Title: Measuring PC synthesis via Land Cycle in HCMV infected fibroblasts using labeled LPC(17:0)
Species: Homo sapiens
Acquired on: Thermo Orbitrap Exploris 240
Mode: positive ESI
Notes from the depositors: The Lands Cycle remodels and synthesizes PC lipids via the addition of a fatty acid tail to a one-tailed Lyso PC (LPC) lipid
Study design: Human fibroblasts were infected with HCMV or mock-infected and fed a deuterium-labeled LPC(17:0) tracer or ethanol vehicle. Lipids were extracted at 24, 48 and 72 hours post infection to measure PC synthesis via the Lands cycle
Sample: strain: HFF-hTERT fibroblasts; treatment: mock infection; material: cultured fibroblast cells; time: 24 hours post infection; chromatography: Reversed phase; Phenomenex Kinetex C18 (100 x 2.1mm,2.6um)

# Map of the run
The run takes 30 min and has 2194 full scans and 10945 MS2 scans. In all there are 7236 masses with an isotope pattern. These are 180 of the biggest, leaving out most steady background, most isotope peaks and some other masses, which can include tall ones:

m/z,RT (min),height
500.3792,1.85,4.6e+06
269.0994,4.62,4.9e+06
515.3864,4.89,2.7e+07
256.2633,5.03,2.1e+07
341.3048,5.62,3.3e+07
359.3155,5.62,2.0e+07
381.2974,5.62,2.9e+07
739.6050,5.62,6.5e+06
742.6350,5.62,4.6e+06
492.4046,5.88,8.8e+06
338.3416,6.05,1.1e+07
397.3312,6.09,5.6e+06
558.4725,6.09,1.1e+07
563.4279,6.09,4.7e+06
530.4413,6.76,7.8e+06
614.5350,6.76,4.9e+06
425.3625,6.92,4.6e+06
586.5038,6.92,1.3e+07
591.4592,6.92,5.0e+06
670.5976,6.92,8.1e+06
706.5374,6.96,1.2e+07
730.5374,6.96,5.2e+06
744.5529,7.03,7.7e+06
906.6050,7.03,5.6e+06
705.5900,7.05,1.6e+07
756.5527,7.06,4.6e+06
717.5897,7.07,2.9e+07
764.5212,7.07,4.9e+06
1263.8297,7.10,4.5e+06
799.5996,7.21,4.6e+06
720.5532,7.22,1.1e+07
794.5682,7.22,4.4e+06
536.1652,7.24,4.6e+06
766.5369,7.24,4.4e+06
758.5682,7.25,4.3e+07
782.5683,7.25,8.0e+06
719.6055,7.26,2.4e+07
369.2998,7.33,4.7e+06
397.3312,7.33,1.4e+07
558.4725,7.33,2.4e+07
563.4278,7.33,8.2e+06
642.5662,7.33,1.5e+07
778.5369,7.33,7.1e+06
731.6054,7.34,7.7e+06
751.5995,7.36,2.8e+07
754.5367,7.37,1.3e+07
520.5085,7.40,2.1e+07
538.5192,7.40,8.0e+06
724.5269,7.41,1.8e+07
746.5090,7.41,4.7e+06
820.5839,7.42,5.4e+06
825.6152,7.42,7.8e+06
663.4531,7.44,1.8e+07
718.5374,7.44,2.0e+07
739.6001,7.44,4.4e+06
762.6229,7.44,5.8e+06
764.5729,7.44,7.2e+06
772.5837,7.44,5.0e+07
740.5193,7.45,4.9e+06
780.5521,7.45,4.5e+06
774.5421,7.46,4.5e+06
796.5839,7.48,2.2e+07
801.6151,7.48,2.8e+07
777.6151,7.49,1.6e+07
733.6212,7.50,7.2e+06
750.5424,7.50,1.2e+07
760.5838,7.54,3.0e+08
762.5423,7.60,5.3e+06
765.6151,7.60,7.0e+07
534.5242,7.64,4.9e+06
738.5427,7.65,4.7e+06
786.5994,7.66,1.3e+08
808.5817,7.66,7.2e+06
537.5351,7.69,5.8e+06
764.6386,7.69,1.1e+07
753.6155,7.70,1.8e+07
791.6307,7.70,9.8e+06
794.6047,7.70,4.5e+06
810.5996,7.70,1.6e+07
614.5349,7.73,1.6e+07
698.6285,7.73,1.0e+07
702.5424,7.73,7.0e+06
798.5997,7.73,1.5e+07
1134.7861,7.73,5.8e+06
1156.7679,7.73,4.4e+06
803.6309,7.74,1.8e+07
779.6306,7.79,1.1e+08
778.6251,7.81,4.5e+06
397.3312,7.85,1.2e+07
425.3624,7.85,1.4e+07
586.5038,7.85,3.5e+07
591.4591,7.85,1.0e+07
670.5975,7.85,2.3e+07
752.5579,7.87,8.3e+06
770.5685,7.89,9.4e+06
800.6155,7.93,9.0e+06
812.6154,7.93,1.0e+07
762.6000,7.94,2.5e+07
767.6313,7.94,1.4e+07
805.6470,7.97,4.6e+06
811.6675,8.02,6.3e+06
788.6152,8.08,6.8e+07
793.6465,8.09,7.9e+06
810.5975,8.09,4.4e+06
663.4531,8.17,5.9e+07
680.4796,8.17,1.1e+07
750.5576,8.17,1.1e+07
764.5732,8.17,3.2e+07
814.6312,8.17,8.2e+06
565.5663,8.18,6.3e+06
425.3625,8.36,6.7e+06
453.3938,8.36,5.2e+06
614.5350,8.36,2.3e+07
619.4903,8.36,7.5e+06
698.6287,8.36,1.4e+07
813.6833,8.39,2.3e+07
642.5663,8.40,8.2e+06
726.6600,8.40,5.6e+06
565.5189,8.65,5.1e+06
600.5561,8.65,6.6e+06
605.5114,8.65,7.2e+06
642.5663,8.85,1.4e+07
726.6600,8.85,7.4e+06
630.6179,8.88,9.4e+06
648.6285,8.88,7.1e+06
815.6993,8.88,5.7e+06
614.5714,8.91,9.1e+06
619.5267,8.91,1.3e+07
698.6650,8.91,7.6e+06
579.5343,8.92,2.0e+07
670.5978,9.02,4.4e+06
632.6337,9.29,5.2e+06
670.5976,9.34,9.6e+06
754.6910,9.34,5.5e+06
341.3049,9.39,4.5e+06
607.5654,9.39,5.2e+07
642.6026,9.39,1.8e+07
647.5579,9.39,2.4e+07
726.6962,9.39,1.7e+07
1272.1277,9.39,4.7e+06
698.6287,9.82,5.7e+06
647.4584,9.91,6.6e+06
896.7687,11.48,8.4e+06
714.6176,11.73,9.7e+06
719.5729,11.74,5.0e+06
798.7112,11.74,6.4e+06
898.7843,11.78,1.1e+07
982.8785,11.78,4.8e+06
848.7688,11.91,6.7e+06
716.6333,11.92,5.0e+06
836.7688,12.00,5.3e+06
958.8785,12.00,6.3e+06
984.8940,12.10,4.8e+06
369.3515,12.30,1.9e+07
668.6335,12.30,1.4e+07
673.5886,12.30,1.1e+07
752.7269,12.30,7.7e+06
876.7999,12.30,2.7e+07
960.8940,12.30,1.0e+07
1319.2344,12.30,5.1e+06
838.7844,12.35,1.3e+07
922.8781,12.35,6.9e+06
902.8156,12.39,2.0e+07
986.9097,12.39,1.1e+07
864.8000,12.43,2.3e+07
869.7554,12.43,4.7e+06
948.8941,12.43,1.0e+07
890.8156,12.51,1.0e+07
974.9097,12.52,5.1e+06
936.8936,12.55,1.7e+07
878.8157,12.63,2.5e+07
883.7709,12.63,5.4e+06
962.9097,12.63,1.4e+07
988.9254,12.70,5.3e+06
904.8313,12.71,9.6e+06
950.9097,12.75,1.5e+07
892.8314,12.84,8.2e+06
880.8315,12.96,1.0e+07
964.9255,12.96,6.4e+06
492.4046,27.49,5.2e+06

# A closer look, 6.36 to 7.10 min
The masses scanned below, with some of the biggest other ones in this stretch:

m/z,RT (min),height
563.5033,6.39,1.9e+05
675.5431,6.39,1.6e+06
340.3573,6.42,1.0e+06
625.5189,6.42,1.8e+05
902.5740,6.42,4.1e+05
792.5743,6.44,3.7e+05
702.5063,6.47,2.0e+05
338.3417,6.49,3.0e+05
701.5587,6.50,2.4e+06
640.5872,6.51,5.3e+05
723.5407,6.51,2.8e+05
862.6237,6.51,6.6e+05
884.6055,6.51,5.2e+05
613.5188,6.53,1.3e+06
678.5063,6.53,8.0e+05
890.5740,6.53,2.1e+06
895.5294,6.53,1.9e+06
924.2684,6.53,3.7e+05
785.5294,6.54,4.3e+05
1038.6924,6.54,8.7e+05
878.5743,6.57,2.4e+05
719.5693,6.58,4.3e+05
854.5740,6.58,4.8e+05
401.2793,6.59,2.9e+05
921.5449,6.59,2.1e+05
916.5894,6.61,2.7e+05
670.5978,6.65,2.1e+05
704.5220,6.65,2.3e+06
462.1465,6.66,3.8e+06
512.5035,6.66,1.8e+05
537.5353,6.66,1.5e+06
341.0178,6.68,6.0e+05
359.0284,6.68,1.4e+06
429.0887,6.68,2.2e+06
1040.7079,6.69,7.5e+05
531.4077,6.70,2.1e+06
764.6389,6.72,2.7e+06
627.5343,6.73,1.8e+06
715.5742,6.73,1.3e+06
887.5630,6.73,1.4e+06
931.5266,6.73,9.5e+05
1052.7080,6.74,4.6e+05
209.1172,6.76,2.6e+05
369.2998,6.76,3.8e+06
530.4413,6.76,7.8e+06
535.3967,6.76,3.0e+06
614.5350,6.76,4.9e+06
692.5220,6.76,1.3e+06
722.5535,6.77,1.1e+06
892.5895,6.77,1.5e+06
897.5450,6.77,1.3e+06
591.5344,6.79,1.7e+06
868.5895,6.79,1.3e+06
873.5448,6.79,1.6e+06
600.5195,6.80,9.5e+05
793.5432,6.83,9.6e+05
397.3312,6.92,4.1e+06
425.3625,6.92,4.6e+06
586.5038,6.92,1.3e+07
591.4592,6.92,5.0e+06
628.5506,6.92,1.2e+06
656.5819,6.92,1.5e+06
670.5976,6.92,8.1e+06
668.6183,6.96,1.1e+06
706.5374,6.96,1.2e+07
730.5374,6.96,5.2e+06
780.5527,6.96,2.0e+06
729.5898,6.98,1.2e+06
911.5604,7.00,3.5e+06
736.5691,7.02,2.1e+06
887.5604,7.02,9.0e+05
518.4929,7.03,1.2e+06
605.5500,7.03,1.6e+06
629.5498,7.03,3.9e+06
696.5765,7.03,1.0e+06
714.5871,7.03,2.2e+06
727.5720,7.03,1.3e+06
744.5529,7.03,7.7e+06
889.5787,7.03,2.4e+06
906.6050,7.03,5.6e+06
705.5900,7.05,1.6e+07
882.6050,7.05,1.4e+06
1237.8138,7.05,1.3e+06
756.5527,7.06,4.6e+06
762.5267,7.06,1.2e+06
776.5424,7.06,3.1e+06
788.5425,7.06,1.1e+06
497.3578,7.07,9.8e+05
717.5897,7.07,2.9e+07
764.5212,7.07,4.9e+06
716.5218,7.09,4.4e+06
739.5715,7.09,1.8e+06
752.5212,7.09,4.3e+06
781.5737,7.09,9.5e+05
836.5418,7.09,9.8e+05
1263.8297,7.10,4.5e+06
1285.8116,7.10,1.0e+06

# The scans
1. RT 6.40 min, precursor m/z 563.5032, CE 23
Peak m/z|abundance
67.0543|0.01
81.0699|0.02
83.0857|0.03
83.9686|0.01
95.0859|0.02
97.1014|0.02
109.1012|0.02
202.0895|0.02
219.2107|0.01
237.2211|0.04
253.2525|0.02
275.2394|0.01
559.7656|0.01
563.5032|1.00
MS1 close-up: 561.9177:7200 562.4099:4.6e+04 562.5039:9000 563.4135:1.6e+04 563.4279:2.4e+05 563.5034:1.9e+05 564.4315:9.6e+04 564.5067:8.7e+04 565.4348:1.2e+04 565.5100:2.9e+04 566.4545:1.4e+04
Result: Tentative composition C36H67O4+. Confidence 0.81. The spectrum may be mixed.
Peak assignments: 67.0543: C5H7+; 81.0699: C6H9+; 83.0857: C6H11+; 95.0859: C7H11+; 97.1014: C7H13+; 109.1012: C8H13+; 219.2107: C16H27+; 237.2211: C16H29O+; 253.2525: C17H33O+; 563.5032: C36H67O4+ (precursor)

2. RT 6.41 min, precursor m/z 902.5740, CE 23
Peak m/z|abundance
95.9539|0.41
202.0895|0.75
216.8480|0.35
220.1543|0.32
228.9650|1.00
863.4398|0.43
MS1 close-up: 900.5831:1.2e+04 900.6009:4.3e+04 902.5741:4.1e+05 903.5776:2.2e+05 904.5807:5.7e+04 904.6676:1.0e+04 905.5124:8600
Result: Tentative composition C47H85NO13P+. This scan alone may not settle the call. Some main peaks are unassigned, so the spectrum may be mixed.

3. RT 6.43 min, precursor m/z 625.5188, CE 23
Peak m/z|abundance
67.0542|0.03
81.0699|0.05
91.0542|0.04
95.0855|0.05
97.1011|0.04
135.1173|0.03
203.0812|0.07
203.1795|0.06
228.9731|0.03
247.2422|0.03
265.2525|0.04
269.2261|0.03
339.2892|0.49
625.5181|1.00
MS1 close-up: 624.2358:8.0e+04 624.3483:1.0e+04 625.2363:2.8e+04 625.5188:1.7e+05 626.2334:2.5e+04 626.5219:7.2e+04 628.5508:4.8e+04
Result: Ion C41H69O4+, likely [M+H-H2O]+ of C41H70O5; structure open. Confidence 0.73.
Peak assignments: 67.0542: C5H7+; 81.0699: C6H9+; 91.0542: C7H7+; 95.0855: C7H11+; 97.1011: C7H13+; 135.1173: C10H15+; 203.1795: C15H23+; 247.2422: C18H31+; 265.2525: C18H33O+; 269.2261: C20H29+; 339.2892: C21H39O3+; 625.5181: C41H69O4+ (precursor)

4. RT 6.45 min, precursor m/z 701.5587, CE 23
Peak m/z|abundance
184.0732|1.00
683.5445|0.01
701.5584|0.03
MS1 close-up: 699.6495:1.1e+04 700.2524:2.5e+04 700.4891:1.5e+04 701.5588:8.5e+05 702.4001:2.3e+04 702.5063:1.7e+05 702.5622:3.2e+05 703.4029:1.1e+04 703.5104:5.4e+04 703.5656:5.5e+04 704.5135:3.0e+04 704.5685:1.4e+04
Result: [M+H]+ of SM 34:2;O2, C39H77N2O6P. Confidence 0.99.
Peak assignments: 184.0732: C5H15NO4P+; 701.5584: C39H78N2O6P+ (precursor)

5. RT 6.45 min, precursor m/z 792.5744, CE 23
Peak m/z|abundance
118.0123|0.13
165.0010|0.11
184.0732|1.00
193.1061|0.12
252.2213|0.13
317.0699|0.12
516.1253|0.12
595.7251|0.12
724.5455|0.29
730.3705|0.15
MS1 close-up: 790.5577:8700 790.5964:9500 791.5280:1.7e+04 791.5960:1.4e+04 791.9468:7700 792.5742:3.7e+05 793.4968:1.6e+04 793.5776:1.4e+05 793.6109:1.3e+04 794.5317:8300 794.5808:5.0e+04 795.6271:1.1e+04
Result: A weak lead: PS 36:0, C42H82NO10P, [M+H]+.

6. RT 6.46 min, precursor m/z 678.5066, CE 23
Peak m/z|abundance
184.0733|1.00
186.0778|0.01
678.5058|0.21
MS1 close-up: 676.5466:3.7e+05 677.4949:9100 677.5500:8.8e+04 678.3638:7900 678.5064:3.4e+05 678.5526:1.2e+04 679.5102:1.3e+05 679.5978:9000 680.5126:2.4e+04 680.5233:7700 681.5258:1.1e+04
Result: Ion C36H73NO8P+, likely [M+H]+ of C36H72NO8P; structure open. Confidence 0.82. Likely class: Glycerophospholipids.
Peak assignments: 184.0733: C5H15NO4P+; 678.5058: C36H73NO8P+ (precursor)

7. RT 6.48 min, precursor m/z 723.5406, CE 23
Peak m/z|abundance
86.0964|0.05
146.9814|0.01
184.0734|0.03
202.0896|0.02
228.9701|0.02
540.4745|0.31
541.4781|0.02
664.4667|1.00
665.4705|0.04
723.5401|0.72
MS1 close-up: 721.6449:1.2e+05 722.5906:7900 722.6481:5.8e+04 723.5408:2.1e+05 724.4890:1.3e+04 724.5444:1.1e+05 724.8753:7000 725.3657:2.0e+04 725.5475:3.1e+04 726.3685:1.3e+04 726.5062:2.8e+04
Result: Elutes with scan 4, and together they fit one molecule, C39H77N2O6P, as [M+H]+ there and [M+Na]+ here. A weak lead: SM 34:2;O2, C39H77N2O6P, [M+Na]+. Confidence 0.54.
Peak assignments: 86.0964: C5H12N+; 540.4745: C34H63NNaO2+; 664.4667: C36H68NNaO6P+ loss of C3H9N; 723.5401: C39H77N2NaO6P+ (precursor)

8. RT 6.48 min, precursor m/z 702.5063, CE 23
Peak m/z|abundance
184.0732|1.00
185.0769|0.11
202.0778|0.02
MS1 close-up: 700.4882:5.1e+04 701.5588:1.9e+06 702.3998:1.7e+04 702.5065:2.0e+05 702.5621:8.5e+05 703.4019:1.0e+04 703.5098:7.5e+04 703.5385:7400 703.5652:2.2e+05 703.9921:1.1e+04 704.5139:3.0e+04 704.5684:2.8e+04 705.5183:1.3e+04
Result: Probably PC 30:2, C38H72NO8P, as [M+H]+. Confidence 0.90. The spectrum may be mixed.
Peak assignments: 184.0732: C5H15NO4P+

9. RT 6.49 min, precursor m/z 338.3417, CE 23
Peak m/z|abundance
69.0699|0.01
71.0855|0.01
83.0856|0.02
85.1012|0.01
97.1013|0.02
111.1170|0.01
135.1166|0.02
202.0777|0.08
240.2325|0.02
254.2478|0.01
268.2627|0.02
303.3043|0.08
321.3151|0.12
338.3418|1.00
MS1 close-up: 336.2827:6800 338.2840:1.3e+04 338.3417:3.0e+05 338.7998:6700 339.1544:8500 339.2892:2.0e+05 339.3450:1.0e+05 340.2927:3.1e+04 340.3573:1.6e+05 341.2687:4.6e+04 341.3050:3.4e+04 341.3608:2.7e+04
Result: A weak lead: FA 22:1 amide, C22H43NO, [M+H]+. Confidence 0.52.
Peak assignments: 69.0699: C5H9+; 71.0855: C5H11+; 83.0856: C6H11+; 85.1012: C6H13+; 97.1013: C7H13+; 111.1170: C8H15+; 135.1166: C10H15+; 240.2325: C15H30NO+ loss of C7H14; 254.2478: C16H32NO+ loss of C6H12; 268.2627: C17H34NO+ loss of C5H10; 303.3043: C22H39+ loss of H2O + NH3; 321.3151: C22H41O+ loss of NH3; 338.3418: C22H44NO+ (precursor)

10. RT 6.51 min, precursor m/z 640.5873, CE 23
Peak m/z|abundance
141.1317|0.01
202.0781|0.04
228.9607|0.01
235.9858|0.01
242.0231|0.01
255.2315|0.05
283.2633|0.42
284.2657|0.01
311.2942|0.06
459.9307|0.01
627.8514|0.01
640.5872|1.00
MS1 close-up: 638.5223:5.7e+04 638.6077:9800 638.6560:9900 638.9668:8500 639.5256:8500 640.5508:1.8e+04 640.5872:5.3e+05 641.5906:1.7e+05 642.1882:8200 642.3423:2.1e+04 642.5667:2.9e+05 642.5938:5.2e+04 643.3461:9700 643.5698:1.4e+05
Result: Tentative composition C39H78NO5+.
Peak assignments: 255.2315: C16H31O2+; 283.2633: C18H35O2+; 311.2942: C20H39O2+; 640.5872: C39H78NO5+ (precursor)

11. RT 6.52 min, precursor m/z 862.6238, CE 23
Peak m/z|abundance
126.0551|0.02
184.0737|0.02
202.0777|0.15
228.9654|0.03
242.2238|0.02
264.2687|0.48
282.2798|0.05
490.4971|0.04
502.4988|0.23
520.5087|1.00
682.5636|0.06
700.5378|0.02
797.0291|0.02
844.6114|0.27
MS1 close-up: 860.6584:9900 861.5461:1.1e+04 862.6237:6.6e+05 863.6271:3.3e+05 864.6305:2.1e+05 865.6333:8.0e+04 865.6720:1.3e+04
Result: C46H87NO13, seen as [M+H]+: Hex2Cer 18:1;O2/16:0. Compound class: dihexosylceramide.
Peak assignments: 264.2687: C18H34N+; 282.2798: C18H36NO+; 490.4971: C33H64NO+; 502.4988: C34H64NO+; 520.5087: C34H66NO2+

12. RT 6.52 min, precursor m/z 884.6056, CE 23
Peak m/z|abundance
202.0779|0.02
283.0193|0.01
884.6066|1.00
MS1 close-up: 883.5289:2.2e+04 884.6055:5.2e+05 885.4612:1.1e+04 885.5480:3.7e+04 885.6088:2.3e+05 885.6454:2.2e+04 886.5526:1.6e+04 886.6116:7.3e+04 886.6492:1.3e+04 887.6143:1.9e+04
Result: Elutes with scan 11, and the two masses fit one molecule, C46H87NO13, as [M+H]+ there and [M+Na]+ here. A weak lead: Hex2Cer 34:1;O2, C46H87NO13, [M+Na]+. This ion alone may not settle the call. Confidence 0.62.
Peak assignments: 202.0779: C16H10+•; 884.6066: C46H87NNaO13+ (precursor)

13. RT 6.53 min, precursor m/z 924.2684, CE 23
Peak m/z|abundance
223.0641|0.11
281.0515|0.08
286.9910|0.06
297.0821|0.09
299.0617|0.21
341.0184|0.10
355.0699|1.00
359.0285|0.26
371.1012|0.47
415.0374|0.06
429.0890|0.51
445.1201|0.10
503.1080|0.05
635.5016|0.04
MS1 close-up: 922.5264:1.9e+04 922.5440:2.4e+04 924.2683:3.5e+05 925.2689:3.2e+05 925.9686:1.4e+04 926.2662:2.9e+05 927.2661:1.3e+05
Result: Likely siloxane background ion. Confidence 0.95.

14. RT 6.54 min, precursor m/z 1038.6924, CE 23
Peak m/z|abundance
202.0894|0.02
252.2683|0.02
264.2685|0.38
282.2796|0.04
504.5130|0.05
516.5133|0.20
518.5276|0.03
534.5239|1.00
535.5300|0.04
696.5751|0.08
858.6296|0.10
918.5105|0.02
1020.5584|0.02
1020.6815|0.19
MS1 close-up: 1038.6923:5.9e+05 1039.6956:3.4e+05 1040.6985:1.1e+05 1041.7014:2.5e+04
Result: Ion formula C53H100NO18+; adduct and structure open. Some main peaks are unassigned, so the spectrum may be mixed.

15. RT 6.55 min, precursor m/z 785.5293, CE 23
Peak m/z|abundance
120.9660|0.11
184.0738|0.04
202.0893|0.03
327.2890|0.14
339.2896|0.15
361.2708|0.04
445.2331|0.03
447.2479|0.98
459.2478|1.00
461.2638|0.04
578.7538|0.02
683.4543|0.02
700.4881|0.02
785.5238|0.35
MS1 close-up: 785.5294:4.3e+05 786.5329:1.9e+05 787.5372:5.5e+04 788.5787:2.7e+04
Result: Tentative composition C41H79NaO10P+.
Peak assignments: 327.2890: C20H39O3+; 339.2896: C21H39O3+; 361.2708: C21H38NaO3+; 447.2479: C20H41NaO7P+; 459.2478: C21H41NaO7P+; 785.5238: C41H79NaO10P+ (precursor)

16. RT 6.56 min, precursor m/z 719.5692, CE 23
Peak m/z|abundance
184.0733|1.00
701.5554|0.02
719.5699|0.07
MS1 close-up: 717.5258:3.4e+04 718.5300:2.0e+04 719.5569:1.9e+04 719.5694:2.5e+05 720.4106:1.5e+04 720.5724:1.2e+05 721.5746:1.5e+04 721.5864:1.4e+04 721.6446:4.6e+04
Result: Probably SM 34:1;O3, C39H79N2O7P, as [M+H]+. Confidence 0.82.
Peak assignments: 184.0733: C5H15NO4P+; 719.5699: C39H80N2O7P+ (precursor)

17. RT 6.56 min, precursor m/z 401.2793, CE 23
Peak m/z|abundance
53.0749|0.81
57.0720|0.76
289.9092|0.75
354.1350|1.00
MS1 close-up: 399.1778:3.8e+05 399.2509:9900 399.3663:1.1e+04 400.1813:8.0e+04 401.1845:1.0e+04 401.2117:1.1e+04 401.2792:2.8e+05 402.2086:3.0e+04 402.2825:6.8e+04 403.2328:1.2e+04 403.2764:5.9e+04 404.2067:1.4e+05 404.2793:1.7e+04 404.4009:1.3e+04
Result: Tentative composition C24H37N2O3+.

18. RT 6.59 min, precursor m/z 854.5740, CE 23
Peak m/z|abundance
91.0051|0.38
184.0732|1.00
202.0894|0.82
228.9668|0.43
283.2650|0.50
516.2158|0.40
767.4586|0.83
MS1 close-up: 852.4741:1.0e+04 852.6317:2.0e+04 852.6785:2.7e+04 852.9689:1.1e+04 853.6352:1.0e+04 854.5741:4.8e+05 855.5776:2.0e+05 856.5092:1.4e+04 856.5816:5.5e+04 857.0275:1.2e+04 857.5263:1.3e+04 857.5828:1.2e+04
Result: Tentative composition C43H85NO13P+. This scan alone may not settle the call.

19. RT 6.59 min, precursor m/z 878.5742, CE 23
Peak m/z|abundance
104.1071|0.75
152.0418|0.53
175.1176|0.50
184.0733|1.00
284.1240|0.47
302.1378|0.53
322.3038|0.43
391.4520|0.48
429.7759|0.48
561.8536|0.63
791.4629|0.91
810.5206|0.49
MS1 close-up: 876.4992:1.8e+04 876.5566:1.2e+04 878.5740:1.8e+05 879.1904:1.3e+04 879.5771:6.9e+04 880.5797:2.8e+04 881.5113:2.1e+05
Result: Tentative composition C45H85NO13P+. This scan alone may not settle the call.

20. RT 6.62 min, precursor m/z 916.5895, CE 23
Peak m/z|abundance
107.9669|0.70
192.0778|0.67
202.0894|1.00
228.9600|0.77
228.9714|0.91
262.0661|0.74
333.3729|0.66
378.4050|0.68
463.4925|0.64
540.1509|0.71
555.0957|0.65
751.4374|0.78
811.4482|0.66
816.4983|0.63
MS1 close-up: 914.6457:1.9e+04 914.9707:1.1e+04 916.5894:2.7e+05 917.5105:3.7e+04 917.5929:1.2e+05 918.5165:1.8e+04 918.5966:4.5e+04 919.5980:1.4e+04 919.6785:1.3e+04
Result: Tentative composition C48H87NO13P+. This ion alone may not settle the call.

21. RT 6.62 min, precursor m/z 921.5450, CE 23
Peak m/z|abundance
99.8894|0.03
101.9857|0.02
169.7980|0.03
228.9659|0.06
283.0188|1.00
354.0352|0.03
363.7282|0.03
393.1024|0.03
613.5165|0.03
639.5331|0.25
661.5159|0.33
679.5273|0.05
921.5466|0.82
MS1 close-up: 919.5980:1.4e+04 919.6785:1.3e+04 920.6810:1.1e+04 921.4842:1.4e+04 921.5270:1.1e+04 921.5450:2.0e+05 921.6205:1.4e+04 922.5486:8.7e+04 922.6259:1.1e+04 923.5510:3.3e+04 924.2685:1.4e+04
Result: Ion C48H83NaO13P+, likely [M+Na]+ of C48H83O13P; structure open. Confidence 0.86. Likely class: Glycerophospholipids.
Peak assignments: 283.0188: C6H13NaO9P+; 921.5466: C48H83NaO13P+ (precursor)

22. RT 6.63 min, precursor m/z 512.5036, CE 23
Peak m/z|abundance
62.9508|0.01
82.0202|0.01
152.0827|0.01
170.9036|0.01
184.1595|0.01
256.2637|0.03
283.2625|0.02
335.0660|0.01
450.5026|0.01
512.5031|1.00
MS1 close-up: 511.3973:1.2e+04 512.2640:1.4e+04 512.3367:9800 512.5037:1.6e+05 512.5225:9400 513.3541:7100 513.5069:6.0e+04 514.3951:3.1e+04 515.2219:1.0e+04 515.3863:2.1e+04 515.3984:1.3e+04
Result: Tentative composition C32H66NO3+.

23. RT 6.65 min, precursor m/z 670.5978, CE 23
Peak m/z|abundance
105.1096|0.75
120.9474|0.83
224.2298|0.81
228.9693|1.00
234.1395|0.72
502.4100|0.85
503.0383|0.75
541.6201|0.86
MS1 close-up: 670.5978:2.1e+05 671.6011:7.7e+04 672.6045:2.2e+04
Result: Tentative composition C40H80NO6+. This scan alone may not settle the call. Some main peaks are unassigned, so the spectrum may be mixed.

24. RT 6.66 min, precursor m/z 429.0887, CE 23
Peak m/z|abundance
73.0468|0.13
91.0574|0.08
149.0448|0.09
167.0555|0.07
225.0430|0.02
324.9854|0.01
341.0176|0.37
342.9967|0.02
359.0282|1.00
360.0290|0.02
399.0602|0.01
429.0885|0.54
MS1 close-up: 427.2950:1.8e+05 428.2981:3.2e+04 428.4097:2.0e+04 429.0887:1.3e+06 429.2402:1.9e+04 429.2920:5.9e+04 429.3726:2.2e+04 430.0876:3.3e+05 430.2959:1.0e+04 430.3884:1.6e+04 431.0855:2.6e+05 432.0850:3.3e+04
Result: Likely siloxane background ion. Confidence 0.95.

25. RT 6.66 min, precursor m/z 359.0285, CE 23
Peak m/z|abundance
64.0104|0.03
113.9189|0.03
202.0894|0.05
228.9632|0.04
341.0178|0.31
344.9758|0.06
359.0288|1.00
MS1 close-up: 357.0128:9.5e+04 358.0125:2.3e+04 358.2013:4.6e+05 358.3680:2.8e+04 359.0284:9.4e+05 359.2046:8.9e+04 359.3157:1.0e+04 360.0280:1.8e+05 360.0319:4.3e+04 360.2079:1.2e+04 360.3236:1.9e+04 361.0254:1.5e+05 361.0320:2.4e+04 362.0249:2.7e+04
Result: Likely siloxane background ion. Confidence 0.95.

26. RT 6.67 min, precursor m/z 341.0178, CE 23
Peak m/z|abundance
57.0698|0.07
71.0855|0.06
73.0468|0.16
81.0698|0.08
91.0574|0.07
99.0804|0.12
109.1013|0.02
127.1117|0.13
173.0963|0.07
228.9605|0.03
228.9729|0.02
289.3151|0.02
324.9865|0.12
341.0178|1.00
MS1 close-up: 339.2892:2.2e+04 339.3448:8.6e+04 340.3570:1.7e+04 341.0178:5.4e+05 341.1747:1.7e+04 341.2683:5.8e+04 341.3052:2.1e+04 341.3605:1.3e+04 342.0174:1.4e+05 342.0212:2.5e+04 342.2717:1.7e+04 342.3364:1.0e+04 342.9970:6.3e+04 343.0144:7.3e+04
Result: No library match. No confident formula.

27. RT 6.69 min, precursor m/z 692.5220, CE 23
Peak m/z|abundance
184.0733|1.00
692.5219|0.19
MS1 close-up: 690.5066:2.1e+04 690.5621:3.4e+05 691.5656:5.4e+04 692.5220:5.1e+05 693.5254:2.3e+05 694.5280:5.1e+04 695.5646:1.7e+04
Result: Ion C37H75NO8P+, likely [M+H]+ of C37H74NO8P; structure open. Confidence 0.92. Likely class: Glycerophospholipids. This scan alone may not settle the call.
Peak assignments: 184.0733: C5H15NO4P+; 692.5219: C37H75NO8P+ (precursor)

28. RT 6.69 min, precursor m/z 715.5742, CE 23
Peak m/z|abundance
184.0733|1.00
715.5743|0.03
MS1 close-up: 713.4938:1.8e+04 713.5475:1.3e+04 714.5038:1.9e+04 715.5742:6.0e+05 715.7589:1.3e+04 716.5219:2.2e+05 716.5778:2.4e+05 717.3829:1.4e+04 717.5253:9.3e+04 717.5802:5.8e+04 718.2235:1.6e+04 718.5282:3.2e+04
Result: Probably SM 35:2;O2, C40H79N2O6P, as [M+H]+. This scan alone may not settle the call. Confidence 0.78.
Peak assignments: 184.0733: C5H15NO4P+; 715.5743: C40H80N2O6P+ (precursor)

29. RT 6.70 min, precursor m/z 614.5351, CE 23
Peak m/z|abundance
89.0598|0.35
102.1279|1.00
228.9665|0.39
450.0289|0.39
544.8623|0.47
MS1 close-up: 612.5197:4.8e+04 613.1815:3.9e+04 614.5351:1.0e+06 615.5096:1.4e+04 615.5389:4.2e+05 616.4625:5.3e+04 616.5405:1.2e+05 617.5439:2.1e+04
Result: Tentative composition C36H72NO6+. Confidence 0.56.
Peak assignments: 102.1279: C6H16N+

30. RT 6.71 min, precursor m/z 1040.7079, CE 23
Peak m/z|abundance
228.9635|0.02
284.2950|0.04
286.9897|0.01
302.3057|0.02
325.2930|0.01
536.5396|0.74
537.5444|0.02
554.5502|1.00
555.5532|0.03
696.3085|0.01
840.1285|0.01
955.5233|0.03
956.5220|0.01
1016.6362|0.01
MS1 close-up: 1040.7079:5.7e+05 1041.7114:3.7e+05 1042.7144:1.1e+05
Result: Ion formula C53H102NO18+; adduct and structure open. Some main peaks are unassigned, so the spectrum may be mixed.

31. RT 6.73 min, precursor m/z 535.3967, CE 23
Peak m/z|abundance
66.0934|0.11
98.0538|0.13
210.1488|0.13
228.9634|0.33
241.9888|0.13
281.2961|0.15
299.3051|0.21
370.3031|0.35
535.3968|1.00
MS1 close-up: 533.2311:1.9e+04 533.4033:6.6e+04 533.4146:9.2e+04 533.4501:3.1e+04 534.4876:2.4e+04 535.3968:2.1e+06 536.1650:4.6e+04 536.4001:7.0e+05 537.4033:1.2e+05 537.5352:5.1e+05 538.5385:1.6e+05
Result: Tentative composition C30H56NaO6+. This ion alone may not settle the call.

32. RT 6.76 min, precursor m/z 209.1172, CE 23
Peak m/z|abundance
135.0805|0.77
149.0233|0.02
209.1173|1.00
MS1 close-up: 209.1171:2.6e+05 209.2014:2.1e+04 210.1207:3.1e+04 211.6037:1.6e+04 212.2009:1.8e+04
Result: Ion C12H17O3+, likely [M+H]+ of C12H16O3; structure open. Confidence 0.84.
Peak assignments: 135.0805: C9H11O+ loss of C3H6O2; 209.1173: C12H17O3+ (precursor)

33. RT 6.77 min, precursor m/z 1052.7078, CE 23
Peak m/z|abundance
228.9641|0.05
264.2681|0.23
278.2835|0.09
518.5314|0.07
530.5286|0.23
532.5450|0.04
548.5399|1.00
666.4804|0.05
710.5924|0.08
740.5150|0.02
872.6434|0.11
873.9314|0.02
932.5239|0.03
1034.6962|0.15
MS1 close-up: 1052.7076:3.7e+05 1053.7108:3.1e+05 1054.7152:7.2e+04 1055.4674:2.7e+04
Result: Ion formula C54H102NO18+; adduct and structure open. Some main peaks are unassigned, so the spectrum may be mixed.

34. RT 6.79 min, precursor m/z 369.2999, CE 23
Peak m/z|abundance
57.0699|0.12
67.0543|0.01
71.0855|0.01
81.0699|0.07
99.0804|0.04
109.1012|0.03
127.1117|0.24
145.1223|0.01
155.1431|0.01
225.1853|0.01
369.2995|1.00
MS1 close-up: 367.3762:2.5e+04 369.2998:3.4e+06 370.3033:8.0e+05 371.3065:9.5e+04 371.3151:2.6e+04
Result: Tentative composition C22H41O4+.
Peak assignments: 57.0699: C4H9+; 71.0855: C5H11+; 81.0699: C6H9+; 99.0804: C6H11O+; 109.1012: C8H13+; 127.1117: C8H15O+; 155.1431: C10H19O+; 225.1853: C14H25O2+; 369.2995: C22H41O4+ (precursor)

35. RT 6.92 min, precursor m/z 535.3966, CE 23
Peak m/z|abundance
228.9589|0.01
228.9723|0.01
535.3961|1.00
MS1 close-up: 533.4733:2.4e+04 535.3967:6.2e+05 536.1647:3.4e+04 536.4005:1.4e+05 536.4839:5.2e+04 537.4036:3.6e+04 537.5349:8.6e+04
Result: Tentative composition C30H56NaO6+. This ion alone may not settle the call.

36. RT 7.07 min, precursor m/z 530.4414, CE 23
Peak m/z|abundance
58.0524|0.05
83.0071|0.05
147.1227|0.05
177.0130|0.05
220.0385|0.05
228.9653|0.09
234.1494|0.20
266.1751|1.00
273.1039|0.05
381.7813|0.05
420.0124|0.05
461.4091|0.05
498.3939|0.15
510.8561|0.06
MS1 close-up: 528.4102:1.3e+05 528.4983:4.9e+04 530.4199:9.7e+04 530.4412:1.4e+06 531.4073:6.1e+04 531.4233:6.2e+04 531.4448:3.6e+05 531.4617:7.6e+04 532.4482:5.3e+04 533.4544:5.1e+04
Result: Tentative composition C30H60NO6+. This scan alone may not settle the call. Confidence 0.82.
Peak assignments: 234.1494: C14H20NO2+; 266.1751: C15H24NO3+

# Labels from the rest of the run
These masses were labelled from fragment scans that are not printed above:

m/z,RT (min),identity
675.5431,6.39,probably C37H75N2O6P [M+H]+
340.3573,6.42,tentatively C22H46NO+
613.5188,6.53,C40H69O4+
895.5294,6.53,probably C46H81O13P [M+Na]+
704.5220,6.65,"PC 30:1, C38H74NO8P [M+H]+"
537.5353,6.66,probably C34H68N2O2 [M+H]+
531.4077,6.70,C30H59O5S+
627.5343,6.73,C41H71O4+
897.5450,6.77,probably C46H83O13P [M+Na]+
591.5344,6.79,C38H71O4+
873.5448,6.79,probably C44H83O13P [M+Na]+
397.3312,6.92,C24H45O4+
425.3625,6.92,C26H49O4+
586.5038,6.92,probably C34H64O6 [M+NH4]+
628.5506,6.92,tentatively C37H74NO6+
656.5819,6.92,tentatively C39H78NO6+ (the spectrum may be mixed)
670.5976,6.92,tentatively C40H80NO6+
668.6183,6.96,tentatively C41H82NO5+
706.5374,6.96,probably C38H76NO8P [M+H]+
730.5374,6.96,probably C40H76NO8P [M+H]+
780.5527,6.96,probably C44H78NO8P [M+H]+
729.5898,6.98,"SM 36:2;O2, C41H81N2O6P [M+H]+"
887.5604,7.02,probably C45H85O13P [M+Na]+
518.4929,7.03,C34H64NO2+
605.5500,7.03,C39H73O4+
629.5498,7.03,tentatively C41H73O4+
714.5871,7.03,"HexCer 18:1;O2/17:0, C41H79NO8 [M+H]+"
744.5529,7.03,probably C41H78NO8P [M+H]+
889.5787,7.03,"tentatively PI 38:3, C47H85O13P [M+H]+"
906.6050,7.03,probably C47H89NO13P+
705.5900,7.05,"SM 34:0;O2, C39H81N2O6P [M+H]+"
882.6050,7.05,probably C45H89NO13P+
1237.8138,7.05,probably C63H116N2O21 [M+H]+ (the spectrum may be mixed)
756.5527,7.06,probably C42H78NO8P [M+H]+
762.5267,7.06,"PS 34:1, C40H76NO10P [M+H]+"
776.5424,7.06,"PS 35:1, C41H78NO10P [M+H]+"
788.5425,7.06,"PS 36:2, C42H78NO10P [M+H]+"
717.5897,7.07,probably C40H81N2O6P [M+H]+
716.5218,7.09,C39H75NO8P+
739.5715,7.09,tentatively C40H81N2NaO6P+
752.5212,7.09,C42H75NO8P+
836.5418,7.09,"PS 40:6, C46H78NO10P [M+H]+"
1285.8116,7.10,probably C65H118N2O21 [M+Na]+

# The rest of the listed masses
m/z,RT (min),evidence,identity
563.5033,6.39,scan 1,tentatively C36H67O4+ (the spectrum may be mixed)
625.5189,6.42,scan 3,probably C41H70O5 [M+H-H2O]+
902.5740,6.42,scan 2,tentatively C47H85NO13P+ (the spectrum may be mixed)
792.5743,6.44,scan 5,"tentatively PS 36:0, C42H82NO10P [M+H]+"
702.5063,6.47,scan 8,"likely PC 30:2, C38H72NO8P [M+H]+ (the spectrum may be mixed)"
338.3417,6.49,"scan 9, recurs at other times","tentatively FA 22:1 amide, C22H43NO [M+H]+, usually a lab contaminant (perhaps background, or a peak's tail)"
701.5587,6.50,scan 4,"SM 34:2;O2, C39H77N2O6P [M+H]+"
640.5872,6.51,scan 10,tentatively C39H78NO5+
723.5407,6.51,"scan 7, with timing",probably [M+Na]+ of the molecule that gives 701.5587 (SM 34:2;O2)
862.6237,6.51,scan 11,"putatively Hex2Cer 18:1;O2/16:0, C46H87NO13 [M+H]+"
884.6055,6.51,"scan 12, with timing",probably [M+Na]+ of the molecule that gives 862.6237 (putatively Hex2Cer 18:1;O2/16:0)
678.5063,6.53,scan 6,probably C36H72NO8P [M+H]+
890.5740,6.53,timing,probably [M+NH4]+ of the molecule that gives 895.5294 (C46H81O13P)
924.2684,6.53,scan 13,probably a siloxane background ion
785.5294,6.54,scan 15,tentatively C41H79NaO10P+
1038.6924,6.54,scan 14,probably C53H100NO18+ (the spectrum may be mixed)
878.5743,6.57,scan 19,tentatively C45H85NO13P+
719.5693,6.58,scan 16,"likely SM 34:1;O3, C39H79N2O7P [M+H]+"
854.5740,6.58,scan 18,tentatively C43H85NO13P+
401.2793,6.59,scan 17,tentatively C24H37N2O3+
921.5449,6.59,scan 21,probably C48H83O13P [M+Na]+
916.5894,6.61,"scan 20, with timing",probably [M+NH4]+ of the molecule that gives 921.5449 (C48H83O13P)
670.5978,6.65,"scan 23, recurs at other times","tentatively C40H80NO6+ (the spectrum may be mixed) (perhaps background, or a peak's tail)"
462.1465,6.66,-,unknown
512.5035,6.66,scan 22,tentatively C32H66NO3+
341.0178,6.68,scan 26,unknown
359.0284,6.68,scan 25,probably a siloxane background ion
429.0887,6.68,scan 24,probably a siloxane background ion
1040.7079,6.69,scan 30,probably C53H102NO18+ (the spectrum may be mixed)
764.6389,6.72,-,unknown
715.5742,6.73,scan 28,"likely SM 35:2;O2, C40H79N2O6P [M+H]+"
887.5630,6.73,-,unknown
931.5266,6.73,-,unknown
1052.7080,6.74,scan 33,probably C54H102NO18+ (the spectrum may be mixed)
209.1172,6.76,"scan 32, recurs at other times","probably C12H16O3 [M+H]+ (perhaps background, or a peak's tail)"
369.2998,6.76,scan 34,tentatively C22H41O4+
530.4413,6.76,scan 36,tentatively C30H60NO6+
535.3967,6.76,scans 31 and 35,tentatively C30H56NaO6+
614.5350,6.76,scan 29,tentatively C36H72NO6+
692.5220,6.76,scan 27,probably C37H74NO8P [M+H]+
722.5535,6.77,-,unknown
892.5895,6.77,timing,probably [M+NH4]+ of the molecule that gives 897.5450 (C46H83O13P)
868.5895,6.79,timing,probably [M+NH4]+ of the molecule that gives 873.5448 (C44H83O13P)
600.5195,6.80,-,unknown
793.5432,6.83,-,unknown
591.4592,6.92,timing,probably [M+Na]+ of the molecule that gives 586.5038 (C34H64O6)
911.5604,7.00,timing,probably [M+Na]+ of the molecule that gives 889.5787 (tentatively PI 38:3)
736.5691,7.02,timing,probably [M+Na]+ of the molecule that gives 714.5871 (HexCer 18:1;O2/17:0)
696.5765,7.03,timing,probably [M+H-H2O]+ of the molecule that gives 714.5871 (HexCer 18:1;O2/17:0)
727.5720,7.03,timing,probably [M+Na]+ of the molecule that gives 705.5900 (SM 34:0;O2)
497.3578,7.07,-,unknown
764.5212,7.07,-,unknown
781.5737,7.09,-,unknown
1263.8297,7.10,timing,probably [M+H]+ of the molecule that gives 1285.8116 (C65H118N2O21)

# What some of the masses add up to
- At 6.50 min, 2 masses probably come from one molecule, SM 34:2;O2 (C39H77N2O6P): 701.5587 [M+H]+ and 723.5407 [M+Na]+.
- At 6.51 min, 2 masses probably come from one molecule, putatively Hex2Cer 18:1;O2/16:0 (C46H87NO13): 862.6237 [M+H]+ and 884.6055 [M+Na]+.
- At 6.53 min, 2 masses probably come from one molecule, C46H81O13P: 895.5294 [M+Na]+ and 890.5740 [M+NH4]+.
- At 6.59 min, 2 masses probably come from one molecule, C48H83O13P: 921.5449 [M+Na]+ and 916.5894 [M+NH4]+.
- At 6.77 min, 2 masses probably come from one molecule, C46H83O13P: 897.5450 [M+Na]+ and 892.5895 [M+NH4]+.
- At 6.79 min, 2 masses probably come from one molecule, C44H83O13P: 873.5448 [M+Na]+ and 868.5895 [M+NH4]+.
- At 6.92 min, 2 masses probably come from one molecule, C34H64O6: 586.5038 [M+NH4]+ and 591.4592 [M+Na]+.
- At 7.03 min, 3 masses probably come from one molecule, HexCer 18:1;O2/17:0 (C41H79NO8): 714.5871 [M+H]+, 736.5691 [M+Na]+ and 696.5765 [M+H-H2O]+.
- At 7.03 min, 2 masses probably come from one molecule, tentatively PI 38:3 (C47H85O13P): 889.5787 [M+H]+ and 911.5604 [M+Na]+.
- At 7.05 min, 2 masses probably come from one molecule, SM 34:0;O2 (C39H81N2O6P): 705.5900 [M+H]+ and 727.5720 [M+Na]+.
- At 7.10 min, 2 masses probably come from one molecule, C65H118N2O21: 1285.8116 [M+Na]+ and 1263.8297 [M+H]+.